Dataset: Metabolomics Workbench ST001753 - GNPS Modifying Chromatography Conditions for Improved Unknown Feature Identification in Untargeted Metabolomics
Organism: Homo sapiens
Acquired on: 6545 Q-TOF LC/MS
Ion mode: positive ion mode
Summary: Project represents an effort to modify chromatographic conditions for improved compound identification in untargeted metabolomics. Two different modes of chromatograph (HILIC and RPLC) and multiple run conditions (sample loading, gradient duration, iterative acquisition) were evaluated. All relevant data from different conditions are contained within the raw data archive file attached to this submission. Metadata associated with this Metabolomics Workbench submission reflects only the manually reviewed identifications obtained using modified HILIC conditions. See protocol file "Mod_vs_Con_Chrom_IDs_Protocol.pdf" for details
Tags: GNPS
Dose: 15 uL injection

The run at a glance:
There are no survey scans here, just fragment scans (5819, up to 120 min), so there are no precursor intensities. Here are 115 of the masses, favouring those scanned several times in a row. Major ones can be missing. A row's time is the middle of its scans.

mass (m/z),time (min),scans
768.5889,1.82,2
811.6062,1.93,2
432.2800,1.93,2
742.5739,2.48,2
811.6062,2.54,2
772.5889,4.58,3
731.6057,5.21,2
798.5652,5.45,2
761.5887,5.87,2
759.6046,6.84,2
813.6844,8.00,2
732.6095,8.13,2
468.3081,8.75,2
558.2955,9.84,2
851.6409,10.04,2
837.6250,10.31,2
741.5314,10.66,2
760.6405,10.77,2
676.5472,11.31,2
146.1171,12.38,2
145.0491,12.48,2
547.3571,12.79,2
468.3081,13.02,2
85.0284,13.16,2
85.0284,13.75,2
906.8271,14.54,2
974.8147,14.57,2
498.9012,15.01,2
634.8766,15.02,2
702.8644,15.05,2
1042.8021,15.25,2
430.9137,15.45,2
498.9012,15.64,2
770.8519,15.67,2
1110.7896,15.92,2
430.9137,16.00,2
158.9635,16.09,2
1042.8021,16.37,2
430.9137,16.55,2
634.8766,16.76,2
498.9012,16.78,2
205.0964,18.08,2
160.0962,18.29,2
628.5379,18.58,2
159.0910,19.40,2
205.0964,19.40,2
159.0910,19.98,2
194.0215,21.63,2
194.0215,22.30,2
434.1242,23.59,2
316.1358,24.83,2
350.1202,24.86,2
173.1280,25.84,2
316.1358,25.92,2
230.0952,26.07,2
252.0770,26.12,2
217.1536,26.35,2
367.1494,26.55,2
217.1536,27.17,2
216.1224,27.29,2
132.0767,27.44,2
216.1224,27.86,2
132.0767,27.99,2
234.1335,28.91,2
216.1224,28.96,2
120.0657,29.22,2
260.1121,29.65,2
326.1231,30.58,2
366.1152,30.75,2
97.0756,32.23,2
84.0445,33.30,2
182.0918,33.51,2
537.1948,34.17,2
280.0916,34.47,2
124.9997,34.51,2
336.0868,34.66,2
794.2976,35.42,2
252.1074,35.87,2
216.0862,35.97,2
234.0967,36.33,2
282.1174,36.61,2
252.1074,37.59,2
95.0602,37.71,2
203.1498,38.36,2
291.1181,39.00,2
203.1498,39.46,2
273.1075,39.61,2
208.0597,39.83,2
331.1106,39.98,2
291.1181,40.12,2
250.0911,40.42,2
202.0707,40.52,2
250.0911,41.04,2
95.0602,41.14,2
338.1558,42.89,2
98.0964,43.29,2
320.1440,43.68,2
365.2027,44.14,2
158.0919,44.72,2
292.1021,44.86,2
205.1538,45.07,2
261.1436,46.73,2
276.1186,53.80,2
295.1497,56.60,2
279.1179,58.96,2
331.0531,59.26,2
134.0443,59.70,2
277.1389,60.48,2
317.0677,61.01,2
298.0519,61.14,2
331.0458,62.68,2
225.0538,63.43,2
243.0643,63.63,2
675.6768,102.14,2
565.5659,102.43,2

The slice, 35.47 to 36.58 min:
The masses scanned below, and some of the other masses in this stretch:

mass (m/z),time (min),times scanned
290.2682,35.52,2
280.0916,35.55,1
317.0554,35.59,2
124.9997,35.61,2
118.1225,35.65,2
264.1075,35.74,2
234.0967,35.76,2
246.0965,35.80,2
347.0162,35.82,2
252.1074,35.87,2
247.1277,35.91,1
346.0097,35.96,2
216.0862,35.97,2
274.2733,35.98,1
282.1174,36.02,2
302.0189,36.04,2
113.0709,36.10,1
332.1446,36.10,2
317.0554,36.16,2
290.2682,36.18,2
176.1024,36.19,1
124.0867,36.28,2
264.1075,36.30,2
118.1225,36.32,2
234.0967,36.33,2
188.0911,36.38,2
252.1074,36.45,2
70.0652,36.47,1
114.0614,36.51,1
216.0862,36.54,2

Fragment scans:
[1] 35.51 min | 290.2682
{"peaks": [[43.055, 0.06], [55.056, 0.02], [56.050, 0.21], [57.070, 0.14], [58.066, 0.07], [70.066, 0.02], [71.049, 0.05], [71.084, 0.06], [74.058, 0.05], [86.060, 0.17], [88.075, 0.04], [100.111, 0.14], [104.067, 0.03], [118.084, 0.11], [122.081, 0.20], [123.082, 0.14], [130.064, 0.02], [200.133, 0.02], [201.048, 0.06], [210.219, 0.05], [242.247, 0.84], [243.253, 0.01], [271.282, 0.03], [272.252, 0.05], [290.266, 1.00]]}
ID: Candidate ion formulas, none certain: C16H36NO3+ 0.51. Under C16H36NO3+: fragments: 242.247 C15H32NO+, 122.081 C4H12NO3+, 100.111 C6H14N+, 88.075 C4H10NO+, 86.060 C4H8NO+, 71.049 C4H7O+, 58.066 C3H8N+, 57.070 C4H9+, 56.050 C3H6N+, 43.055 C3H7+.

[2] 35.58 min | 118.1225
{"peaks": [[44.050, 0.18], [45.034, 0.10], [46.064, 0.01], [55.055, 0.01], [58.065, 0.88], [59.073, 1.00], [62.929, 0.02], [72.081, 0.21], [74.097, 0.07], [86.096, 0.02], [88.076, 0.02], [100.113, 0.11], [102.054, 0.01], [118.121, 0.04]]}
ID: Likely N,N-Diethylethanolamine, CCN(CC)CCO (C6H15NO, [M+H]+). Confidence 0.80.
Possible structures for C6H15NO [M+H]+ (probability):
  N,N-Diethylethanolamine, CCN(CC)CCO (0.80)
  other (0.20)
Peak formulas, by exact mass:
  44.050 C2H6N+ (loss of C4H10O)
  45.034 C2H5O+ (loss of C4H11N)
  58.065 C3H8N+ (loss of C3H8O)
  72.081 C4H10N+ (loss of C2H6O)
  74.097 C4H12N+ (loss of C2H4O)
  100.113 C6H14N+ (loss of H2O)

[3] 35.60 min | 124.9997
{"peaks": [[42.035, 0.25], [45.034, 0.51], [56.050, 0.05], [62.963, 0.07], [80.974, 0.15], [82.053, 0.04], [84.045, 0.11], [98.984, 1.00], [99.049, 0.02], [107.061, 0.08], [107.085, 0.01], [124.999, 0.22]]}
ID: C2H6O4P+; most likely C2H5O4P as [M+H]+. No structure assigned. Confidence 0.73.
Possible structures (probability):
  O=P1(O)OCCO1 as [M+H]+ (0.39)
  2-Hydroxyethyl phosphate, O=P(O)(O)OCCO as [M+H-H2O]+ (0.08)
  other (0.53)
Peak formulas, by exact mass:
  45.034 C2H5O+ (loss of HPO3)
  80.974 H2O3P+ (loss of C2H4O)
  98.984 H4O4P+ (loss of C2H2)
  124.999 C2H6O4P+ (precursor)

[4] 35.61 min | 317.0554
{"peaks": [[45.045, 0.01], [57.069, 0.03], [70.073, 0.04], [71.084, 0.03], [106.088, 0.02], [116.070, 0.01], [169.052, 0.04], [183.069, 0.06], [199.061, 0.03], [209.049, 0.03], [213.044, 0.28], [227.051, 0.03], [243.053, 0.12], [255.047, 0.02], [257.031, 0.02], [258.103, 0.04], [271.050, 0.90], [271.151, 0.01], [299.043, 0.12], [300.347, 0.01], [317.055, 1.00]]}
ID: Neutral losses: CH2O2 to 271.050. Candidate ion formulas, none certain: C10H13N4O6S+ 0.17.

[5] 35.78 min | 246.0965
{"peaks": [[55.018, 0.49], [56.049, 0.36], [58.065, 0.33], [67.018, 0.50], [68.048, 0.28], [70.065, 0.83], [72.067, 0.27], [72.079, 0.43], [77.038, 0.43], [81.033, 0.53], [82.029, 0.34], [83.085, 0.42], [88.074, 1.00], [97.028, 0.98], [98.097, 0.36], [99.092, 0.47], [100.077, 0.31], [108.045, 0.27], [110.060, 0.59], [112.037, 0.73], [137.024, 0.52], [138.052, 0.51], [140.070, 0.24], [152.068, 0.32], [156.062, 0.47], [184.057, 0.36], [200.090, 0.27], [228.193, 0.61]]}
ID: Tentative composition C10H16NO6+. Confidence 0.59.
Possible structures for C10H15NO6 [M+H]+ (probability):
  O=C1CC(C2OCOC(CO)C2O)CC(=O)N1 (0.05)
  O=C1OCCN2CCOC(=O)C(OCC2)C1O (0.05)
  other (0.90)
Peak formulas, by exact mass:
  55.018 C3H3O+
  56.049 C3H6N+
  58.065 C3H8N+
  67.018 C4H3O+
  70.065 C4H8N+
  77.038 C6H5+
  81.033 C5H5O+
  82.029 C4H4NO+
  83.085 C6H11+
  97.028 C5H5O2+
  98.097 C6H12N+
  100.077 C5H10NO+
  108.045 C6H6NO+
  110.060 C6H8NO+
  137.024 C7H5O3+
  140.070 C7H10NO2+
  200.090 C9H14NO4+ (loss of CH2O2)

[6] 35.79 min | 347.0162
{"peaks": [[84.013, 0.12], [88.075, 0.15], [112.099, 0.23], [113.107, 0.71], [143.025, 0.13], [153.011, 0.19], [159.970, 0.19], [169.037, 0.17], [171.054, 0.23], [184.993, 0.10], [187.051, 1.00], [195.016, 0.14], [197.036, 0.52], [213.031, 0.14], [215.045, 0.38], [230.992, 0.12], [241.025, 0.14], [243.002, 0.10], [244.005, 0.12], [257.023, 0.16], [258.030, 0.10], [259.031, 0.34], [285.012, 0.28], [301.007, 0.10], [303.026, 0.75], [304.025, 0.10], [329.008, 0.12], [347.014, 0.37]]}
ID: Neutral losses: CO2 to 303.026. Small ions: 113.107 C6H13N2+, 88.075 C4H10NO+.

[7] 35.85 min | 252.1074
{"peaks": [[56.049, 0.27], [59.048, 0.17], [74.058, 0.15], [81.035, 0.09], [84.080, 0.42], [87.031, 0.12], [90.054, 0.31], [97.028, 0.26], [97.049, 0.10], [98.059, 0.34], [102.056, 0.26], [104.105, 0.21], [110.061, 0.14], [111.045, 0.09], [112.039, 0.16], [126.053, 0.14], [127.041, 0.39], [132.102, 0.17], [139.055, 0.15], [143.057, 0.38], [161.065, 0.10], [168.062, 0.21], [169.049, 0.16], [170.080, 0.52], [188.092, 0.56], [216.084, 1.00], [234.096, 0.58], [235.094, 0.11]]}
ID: C9H18NO7+; most likely C9H17NO7 as [M+H]+. No structure assigned. Confidence 0.94.
Possible structures for C9H17NO7 [M+H]+ (probability):
  N-(1-Deoxy-1-fructosyl)alanine, CC(NCC1(O)OC(CO)C(O)C1O)C(=O)O (0.17)
  N-(1-deoxy-fructopyranos-1-yl)-alanine betaine, CC(NCC1(O)OCC(O)C(O)C1O)C(=O)O (0.11)
  CC(NCC(=O)C(O)C(O)C(O)CO)C(=O)O (0.06)
  CC(NC(C=O)C(O)C(O)C(O)CO)C(=O)O (0.04)
  CC(NC1(CO)OCC(O)C(O)C1O)C(=O)O (0.04)
  other (0.58)
Peak formulas, by exact mass:
  56.049 C3H6N+
  59.048 C3H7O+
  84.080 C5H10N+
  90.054 C3H8NO2+
  97.028 C5H5O2+
  98.059 C5H8NO+
  102.056 C4H8NO2+
  111.045 C6H7O2+
  112.039 C5H6NO2+
  127.041 C9H5N+•
  132.102 C6H14NO2+
  169.049 C8H9O4+
  170.080 C8H12NO3+
  188.092 C8H14NO4+ (loss of CH2O2 + H2O)
  234.096 C9H16NO6+ (loss of H2O)

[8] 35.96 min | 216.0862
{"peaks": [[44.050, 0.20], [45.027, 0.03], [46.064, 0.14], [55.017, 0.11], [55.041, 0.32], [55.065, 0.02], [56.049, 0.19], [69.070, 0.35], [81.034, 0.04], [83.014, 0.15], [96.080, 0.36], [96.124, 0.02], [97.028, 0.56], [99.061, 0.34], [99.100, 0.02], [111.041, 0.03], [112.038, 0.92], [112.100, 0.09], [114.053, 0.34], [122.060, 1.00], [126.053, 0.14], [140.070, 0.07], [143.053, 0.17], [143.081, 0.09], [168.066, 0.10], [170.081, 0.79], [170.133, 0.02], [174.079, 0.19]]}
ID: C9H14NO5+; most likely C9H13NO5 as [M+H]+. No structure assigned. Confidence 0.81.
Peak formulas, by exact mass:
  44.050 C2H6N+
  46.064 C2H8N+
  55.017 C3H3O+
  56.049 C3H6N+
  69.070 C5H9+
  81.034 C5H5O+
  83.014 C4H3O2+
  96.080 C6H10N+
  97.028 C5H5O2+
  112.038 C5H6NO2+
  122.060 C7H8NO+ (loss of C2H6O4)
  140.070 C7H10NO2+ (loss of C2H4O3)
  168.066 C8H10NO3+ (loss of CH4O2)
  170.081 C8H12NO3+ (loss of CH2O2)

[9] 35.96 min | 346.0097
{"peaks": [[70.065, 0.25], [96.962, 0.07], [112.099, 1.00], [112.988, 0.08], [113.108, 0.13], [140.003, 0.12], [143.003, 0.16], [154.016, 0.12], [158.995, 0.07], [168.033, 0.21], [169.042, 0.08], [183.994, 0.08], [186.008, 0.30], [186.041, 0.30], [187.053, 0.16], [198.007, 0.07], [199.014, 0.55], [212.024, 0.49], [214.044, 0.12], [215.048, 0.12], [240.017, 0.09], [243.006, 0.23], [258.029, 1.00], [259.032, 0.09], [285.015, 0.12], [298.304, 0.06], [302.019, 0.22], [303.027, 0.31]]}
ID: Neutral losses: CO2 to 302.019. Small ions: 113.108 C6H13N2+, 70.065 C4H8N+. Possible markers: 70.065 (proline immonium).

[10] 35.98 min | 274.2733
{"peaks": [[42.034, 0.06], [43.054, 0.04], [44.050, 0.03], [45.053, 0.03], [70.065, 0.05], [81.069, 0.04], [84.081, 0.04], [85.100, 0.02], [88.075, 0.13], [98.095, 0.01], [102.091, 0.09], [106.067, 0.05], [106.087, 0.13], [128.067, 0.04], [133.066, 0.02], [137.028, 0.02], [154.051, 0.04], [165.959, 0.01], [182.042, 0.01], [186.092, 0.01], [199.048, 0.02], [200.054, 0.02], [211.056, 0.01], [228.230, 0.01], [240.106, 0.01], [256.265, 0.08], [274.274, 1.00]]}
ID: Ion formula C16H36NO2+; adduct and structure open. Confidence 1.00.
Peak formulas, by exact mass:
  43.054 C3H7+
  81.069 C6H9+
  85.100 C6H13+
  256.265 C16H34NO+ (loss of H2O)
  274.274 C16H36NO2+ (precursor)

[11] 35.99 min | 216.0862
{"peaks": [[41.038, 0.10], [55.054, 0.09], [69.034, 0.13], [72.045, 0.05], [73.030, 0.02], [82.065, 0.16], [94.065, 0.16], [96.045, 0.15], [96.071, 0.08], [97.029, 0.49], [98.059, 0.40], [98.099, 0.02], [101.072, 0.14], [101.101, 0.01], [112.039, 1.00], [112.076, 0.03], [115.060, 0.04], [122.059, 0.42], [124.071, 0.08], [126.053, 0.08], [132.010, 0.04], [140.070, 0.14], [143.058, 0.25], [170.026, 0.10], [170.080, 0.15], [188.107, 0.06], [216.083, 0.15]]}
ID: Ion formula C9H14NO5+; adduct and structure open. Confidence 0.98.
Peak formulas, by exact mass:
  41.038 C3H5+
  55.054 C4H7+
  69.034 C4H5O+
  72.045 C3H6NO+
  82.065 C5H8N+
  94.065 C6H8N+
  96.045 C5H6NO+
  97.029 C5H5O2+
  98.059 C5H8NO+
  112.039 C5H6NO2+
  122.059 C7H8NO+ (loss of C2H6O4)
  140.070 C7H10NO2+ (loss of C2H4O3)

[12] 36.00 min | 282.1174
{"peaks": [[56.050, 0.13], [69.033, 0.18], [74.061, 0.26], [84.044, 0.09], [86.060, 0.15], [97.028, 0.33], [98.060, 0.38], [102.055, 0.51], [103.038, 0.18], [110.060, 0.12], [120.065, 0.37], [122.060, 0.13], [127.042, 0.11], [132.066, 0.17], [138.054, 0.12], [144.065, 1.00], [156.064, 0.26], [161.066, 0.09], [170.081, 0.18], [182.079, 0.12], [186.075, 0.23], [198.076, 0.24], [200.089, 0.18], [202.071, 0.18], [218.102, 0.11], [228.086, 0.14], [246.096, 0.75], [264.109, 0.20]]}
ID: C10H20NO8+; most likely C10H19NO8 as [M+H]+. No structure assigned. Confidence 0.97.
Possible structures for C10H19NO8 [M+H]+ (probability):
  CC(O)C(NCC1(O)OCC(O)C(O)C1O)C(=O)O (0.09)
  CC(O)C(NCC(=O)C(O)C(O)C(O)CO)C(=O)O (0.06)
  CC(O)C(NC(C=O)C(O)C(O)C(O)CO)C(=O)O (in silico) (0.06)
  N-(1-Deoxy-1-fructosyl)threonine, CC(O)C(NCC1(O)OC(CO)C(O)C1O)C(=O)O (0.04)
  other (0.75)
Peak formulas, by exact mass:
  56.050 C3H6N+
  69.033 C4H5O+
  74.061 C3H8NO+
  84.044 C4H6NO+
  86.060 C4H8NO+
  97.028 C5H5O2+
  98.060 C5H8NO+
  102.055 C4H8NO2+
  103.038 C4H7O3+
  110.060 C6H8NO+
  120.065 C4H10NO3+
  122.060 C7H8NO+
  127.042 C9H5N+•
  132.066 C5H10NO3+
  138.054 C7H8NO2+
  144.065 C6H10NO3+
  170.081 C8H12NO3+
  186.075 C8H12NO4+
  198.076 C9H12NO4+
  202.071 C8H12NO5+
  218.102 C9H16NO5+ (loss of CH2O2 + H2O)
  228.086 C10H14NO5+ (loss of 3 H2O)
  246.096 C10H16NO6+ (loss of 2 H2O)
  264.109 C10H18NO7+ (loss of H2O)

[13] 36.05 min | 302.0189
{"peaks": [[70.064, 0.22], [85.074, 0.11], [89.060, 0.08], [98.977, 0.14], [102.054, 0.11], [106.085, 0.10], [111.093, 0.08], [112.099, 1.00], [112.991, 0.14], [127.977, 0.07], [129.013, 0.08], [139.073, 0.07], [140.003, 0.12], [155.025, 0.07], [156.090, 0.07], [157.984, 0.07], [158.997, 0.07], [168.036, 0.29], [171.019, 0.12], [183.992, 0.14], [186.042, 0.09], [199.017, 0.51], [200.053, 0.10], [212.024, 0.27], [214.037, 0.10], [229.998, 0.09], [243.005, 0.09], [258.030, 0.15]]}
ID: Neutral losses: CO2 to 258.030. Small ions: 89.060 C4H9O2+, 70.064 C4H8N+. Possible markers: 70.064 (proline immonium).

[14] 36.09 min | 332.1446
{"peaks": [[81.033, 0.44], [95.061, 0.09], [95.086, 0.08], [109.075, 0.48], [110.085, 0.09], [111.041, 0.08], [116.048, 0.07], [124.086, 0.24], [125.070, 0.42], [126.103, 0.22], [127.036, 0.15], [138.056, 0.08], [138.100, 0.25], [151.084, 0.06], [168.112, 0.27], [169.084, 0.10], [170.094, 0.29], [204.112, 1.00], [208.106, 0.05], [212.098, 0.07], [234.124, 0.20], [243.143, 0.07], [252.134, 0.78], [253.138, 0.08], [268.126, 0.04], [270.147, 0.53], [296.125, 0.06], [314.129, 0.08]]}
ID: C13H22N3O7+; most likely C13H21N3O7 as [M+H]+. No structure assigned. Confidence 0.97.
Possible structures for C13H21N3O7 [M+H]+ (probability):
  Cn1cnc(CC(NCC(=O)C(O)C(O)C(O)CO)C(=O)O)c1 (in silico) (0.08)
  Cn1cnc(CC(NCC2(O)OC(CO)C(O)C2O)C(=O)O)c1 (in silico) (0.04)
  other (0.88)
Peak formulas, by exact mass:
  81.033 C5H5O+
  95.061 C5H7N2+
  95.086 C7H11+
  109.075 C6H9N2+
  124.086 C6H10N3+
  125.070 C6H9N2O+
  126.103 C6H12N3+
  127.036 C4H5N3O2+•
  138.056 C7H8NO2+
  168.112 C8H14N3O+
  204.112 C11H14N3O+
  234.124 C12H16N3O2+
  252.134 C12H18N3O3+ (loss of CH4O4)
  296.125 C13H18N3O5+ (loss of 2 H2O)

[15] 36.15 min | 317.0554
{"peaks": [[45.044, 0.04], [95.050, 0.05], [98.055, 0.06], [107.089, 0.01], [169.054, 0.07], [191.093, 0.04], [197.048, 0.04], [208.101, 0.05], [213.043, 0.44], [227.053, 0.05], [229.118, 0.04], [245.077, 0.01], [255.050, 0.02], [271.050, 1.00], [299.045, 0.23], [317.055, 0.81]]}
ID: Neutral losses: H2O to 299.045, CH2O2 to 271.050. Candidate ion formulas, none certain: C10H13N4O6S+ 0.20; C13H14N2NaO4S+ 0.13.

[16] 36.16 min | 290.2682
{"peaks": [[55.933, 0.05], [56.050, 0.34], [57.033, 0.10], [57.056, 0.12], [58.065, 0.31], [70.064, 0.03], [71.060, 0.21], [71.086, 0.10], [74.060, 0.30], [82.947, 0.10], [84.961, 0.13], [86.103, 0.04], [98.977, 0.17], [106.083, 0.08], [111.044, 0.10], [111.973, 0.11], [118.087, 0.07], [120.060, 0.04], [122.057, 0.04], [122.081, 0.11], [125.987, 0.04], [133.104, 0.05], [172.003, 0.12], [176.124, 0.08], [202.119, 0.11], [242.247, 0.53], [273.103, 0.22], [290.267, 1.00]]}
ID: C16H36NO3+; most likely C16H35NO3 as [M+H]+. No structure assigned. Confidence 0.79.
Possible structures for C16H32O3 [M+NH4]+ (probability):
  16-hydroxypalmitic acid, O=C(O)CCCCCCCCCCCCCCCO (0.15)
  other (0.85)
Peak formulas, by exact mass:
  56.050 C3H6N+
  57.033 C3H5O+
  58.065 C3H8N+
  70.064 C4H8N+
  71.086 C5H11+
  74.060 C3H8NO+
  118.087 C5H12NO2+
  122.081 C4H12NO3+
  242.247 C15H32NO+ (loss of CH4O2)
  290.267 C16H36NO3+ (precursor)

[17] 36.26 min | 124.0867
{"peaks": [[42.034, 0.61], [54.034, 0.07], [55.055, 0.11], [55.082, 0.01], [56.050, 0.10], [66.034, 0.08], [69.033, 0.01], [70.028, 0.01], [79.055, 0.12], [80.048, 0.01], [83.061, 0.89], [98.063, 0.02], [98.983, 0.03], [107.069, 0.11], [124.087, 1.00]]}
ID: Ion formula C6H10N3+; adduct and structure open. Confidence 1.00.
Peak formulas, by exact mass:
  42.034 C2H4N+ (loss of C4H6N2)
  54.034 C3H4N+ (loss of C3H6N2)
  56.050 C3H6N+ (loss of C3H4N2)
  66.034 C4H4N+ (loss of C2H6N2)
  83.061 C4H7N2+ (loss of C2H3N)
  124.087 C6H10N3+ (precursor)

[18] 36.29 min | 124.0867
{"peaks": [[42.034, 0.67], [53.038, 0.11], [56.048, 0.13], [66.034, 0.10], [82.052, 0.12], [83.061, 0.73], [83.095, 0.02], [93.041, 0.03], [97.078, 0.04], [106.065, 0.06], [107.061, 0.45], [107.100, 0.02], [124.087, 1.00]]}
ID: Ion formula C6H10N3+; adduct and structure open. Confidence 1.00.
Peak formulas, by exact mass:
  42.034 C2H4N+ (loss of C4H6N2)
  53.038 C4H5+ (loss of C2H5N3)
  56.048 C3H6N+ (loss of C3H4N2)
  66.034 C4H4N+ (loss of C2H6N2)
  83.061 C4H7N2+ (loss of C2H3N)
  107.061 C6H7N2+ (loss of NH3)
  124.087 C6H10N3+ (precursor)

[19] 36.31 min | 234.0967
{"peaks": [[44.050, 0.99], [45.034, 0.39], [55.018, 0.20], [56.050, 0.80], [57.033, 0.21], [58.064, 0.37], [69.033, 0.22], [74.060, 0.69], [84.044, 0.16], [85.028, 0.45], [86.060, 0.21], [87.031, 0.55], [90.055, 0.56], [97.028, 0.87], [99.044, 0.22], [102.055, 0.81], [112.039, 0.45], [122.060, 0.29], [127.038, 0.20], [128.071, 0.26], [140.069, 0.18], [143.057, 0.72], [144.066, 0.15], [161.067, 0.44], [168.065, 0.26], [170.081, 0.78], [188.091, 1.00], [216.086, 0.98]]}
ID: Ion formula C9H16NO6+; adduct and structure open. Confidence 0.99.
Peak formulas, by exact mass:
  44.050 C2H6N+
  45.034 C2H5O+
  55.018 C3H3O+
  56.050 C3H6N+
  57.033 C3H5O+
  58.064 C3H8N+
  69.033 C4H5O+
  74.060 C3H8NO+
  84.044 C4H6NO+
  85.028 C4H5O2+
  86.060 C4H8NO+
  90.055 C3H8NO2+
  97.028 C5H5O2+
  99.044 C5H7O2+
  102.055 C4H8NO2+
  112.039 C5H6NO2+
  122.060 C7H8NO+
  128.071 C6H10NO2+
  140.069 C7H10NO2+ (loss of C2H6O4)
  144.066 C6H10NO3+ (loss of C3H6O3)
  168.065 C8H10NO3+
  170.081 C8H12NO3+ (loss of CH2O2 + H2O)
  188.091 C8H14NO4+ (loss of CH2O2)
  216.086 C9H14NO5+ (loss of H2O)

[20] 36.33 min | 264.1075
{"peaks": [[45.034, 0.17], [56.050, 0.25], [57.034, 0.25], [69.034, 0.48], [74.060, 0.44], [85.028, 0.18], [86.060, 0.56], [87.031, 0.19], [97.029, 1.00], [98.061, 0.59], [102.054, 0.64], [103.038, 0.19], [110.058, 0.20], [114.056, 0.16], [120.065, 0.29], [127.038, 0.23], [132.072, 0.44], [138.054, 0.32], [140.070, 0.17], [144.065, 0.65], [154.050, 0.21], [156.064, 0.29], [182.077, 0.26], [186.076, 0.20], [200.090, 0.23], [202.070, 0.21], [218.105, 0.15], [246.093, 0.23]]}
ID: Ion formula C10H18NO7+; adduct and structure open. Confidence 0.99.
Peak formulas, by exact mass:
  45.034 C2H5O+
  56.050 C3H6N+
  57.034 C3H5O+
  69.034 C4H5O+
  74.060 C3H8NO+
  85.028 C4H5O2+
  86.060 C4H8NO+
  97.029 C5H5O2+
  98.061 C5H8NO+
  102.054 C4H8NO2+
  103.038 C4H7O3+
  114.056 C5H8NO2+
  120.065 C4H10NO3+
  127.038 C6H7O3+
  138.054 C7H8NO2+
  140.070 C7H10NO2+
  144.065 C6H10NO3+
  154.050 C7H8NO3+
  186.076 C8H12NO4+ (loss of C2H6O3)
  202.070 C8H12NO5+ (loss of C2H6O2)

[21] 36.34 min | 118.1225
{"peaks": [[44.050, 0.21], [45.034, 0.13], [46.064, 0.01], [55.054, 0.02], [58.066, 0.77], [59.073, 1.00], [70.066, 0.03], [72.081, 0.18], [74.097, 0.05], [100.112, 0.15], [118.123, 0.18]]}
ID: Likely N,N-Diethylethanolamine, CCN(CC)CCO (C6H15NO, [M+H]+). Confidence 0.80.
Possible structures for C6H15NO [M+H]+ (probability):
  N,N-Diethylethanolamine, CCN(CC)CCO (0.80)
  other (0.20)
Peak formulas, by exact mass:
  44.050 C2H6N+ (loss of C4H10O)
  45.034 C2H5O+ (loss of C4H11N)
  58.066 C3H8N+ (loss of C3H8O)
  72.081 C4H10N+ (loss of C2H6O)
  74.097 C4H12N+ (loss of C2H4O)
  100.112 C6H14N+ (loss of H2O)
  118.123 C6H16NO+ (precursor)

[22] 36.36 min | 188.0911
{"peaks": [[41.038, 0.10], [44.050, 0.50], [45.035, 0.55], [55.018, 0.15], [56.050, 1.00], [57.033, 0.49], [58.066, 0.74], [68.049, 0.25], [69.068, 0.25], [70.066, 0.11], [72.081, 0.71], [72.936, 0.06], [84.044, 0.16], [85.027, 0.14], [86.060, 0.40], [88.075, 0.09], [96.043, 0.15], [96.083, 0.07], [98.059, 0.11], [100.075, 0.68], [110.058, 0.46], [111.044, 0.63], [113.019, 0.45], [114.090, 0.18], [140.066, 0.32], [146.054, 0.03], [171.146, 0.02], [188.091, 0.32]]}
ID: C8H14NO4+; most likely C8H13NO4 as [M+H]+. No structure assigned. Confidence 0.84.
Peak formulas, by exact mass:
  41.038 C3H5+
  44.050 C2H6N+
  55.018 C3H3O+
  56.050 C3H6N+
  57.033 C3H5O+
  58.066 C3H8N+
  68.049 C4H6N+
  70.066 C4H8N+
  72.081 C4H10N+
  84.044 C4H6NO+
  86.060 C4H8NO+
  88.075 C4H10NO+
  98.059 C5H8NO+ (loss of C3H6O3)
  100.075 C5H10NO+ (loss of C3H4O3)
  111.044 C6H7O2+ (loss of C2H7NO2)
  188.091 C8H14NO4+ (precursor)

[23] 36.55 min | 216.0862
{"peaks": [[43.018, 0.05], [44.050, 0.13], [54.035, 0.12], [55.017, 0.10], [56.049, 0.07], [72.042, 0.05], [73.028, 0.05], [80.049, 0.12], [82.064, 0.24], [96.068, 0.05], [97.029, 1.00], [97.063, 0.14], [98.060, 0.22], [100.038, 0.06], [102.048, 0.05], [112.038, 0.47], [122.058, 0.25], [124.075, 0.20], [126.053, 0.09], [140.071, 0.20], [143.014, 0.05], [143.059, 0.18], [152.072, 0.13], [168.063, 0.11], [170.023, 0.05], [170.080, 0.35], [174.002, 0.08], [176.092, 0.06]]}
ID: Ion formula C9H14NO5+; adduct and structure open. Confidence 0.98.
Peak formulas, by exact mass:
  43.018 C2H3O+
  44.050 C2H6N+
  54.035 C3H4N+
  55.017 C3H3O+
  56.049 C3H6N+
  73.028 C3H5O2+
  80.049 C5H6N+
  97.029 C5H5O2+
  98.060 C5H8NO+
  112.038 C5H6NO2+
  124.075 C7H10NO+ (loss of C2H4O4)
  140.071 C7H10NO2+ (loss of C2H4O3)
  152.072 C8H10NO2+ (loss of CH2O2 + H2O)
  170.080 C8H12NO3+ (loss of CH2O2)

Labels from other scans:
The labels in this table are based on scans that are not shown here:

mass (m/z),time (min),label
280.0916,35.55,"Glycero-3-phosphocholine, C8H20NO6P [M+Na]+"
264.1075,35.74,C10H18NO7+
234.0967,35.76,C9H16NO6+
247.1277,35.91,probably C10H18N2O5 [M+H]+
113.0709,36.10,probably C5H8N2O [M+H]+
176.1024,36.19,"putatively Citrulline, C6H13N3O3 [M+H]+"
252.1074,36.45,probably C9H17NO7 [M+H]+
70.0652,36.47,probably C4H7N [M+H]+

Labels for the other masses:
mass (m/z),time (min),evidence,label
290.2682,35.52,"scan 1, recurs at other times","not assigned (perhaps background, or a peak's tail)"
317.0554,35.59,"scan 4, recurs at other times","not assigned (perhaps background, or a peak's tail)"
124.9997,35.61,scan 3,probably C2H5O4P [M+H]+
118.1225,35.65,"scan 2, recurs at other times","likely N,N-Diethylethanolamine, C6H15NO [M+H]+, usually a lab contaminant (perhaps background, or a peak's tail)"
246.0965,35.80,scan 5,tentatively C10H16NO6+
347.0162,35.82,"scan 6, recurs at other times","not assigned (perhaps background, or a peak's tail)"
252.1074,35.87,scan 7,probably C9H17NO7 [M+H]+
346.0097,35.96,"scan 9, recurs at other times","not assigned (perhaps background, or a peak's tail)"
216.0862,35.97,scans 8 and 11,probably C9H13NO5 [M+H]+
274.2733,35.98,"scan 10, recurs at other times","C16H36NO2+ (perhaps background, or a peak's tail)"
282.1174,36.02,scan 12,probably C10H19NO8 [M+H]+
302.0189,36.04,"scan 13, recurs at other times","not assigned (perhaps background, or a peak's tail)"
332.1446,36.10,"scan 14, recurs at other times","probably C13H21N3O7 [M+H]+ (perhaps background, or a peak's tail)"
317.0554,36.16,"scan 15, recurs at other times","not assigned (perhaps background, or a peak's tail)"
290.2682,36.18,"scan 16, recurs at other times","probably C16H35NO3 [M+H]+ (perhaps background, or a peak's tail)"
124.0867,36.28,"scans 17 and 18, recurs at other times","C6H10N3+ (perhaps background, or a peak's tail)"
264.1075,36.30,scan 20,C10H18NO7+
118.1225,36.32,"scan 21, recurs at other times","likely N,N-Diethylethanolamine, C6H15NO [M+H]+, usually a lab contaminant (perhaps background, or a peak's tail)"
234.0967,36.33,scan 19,C9H16NO6+
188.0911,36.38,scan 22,probably C8H13NO4 [M+H]+
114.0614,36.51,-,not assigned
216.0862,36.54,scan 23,C9H14NO5+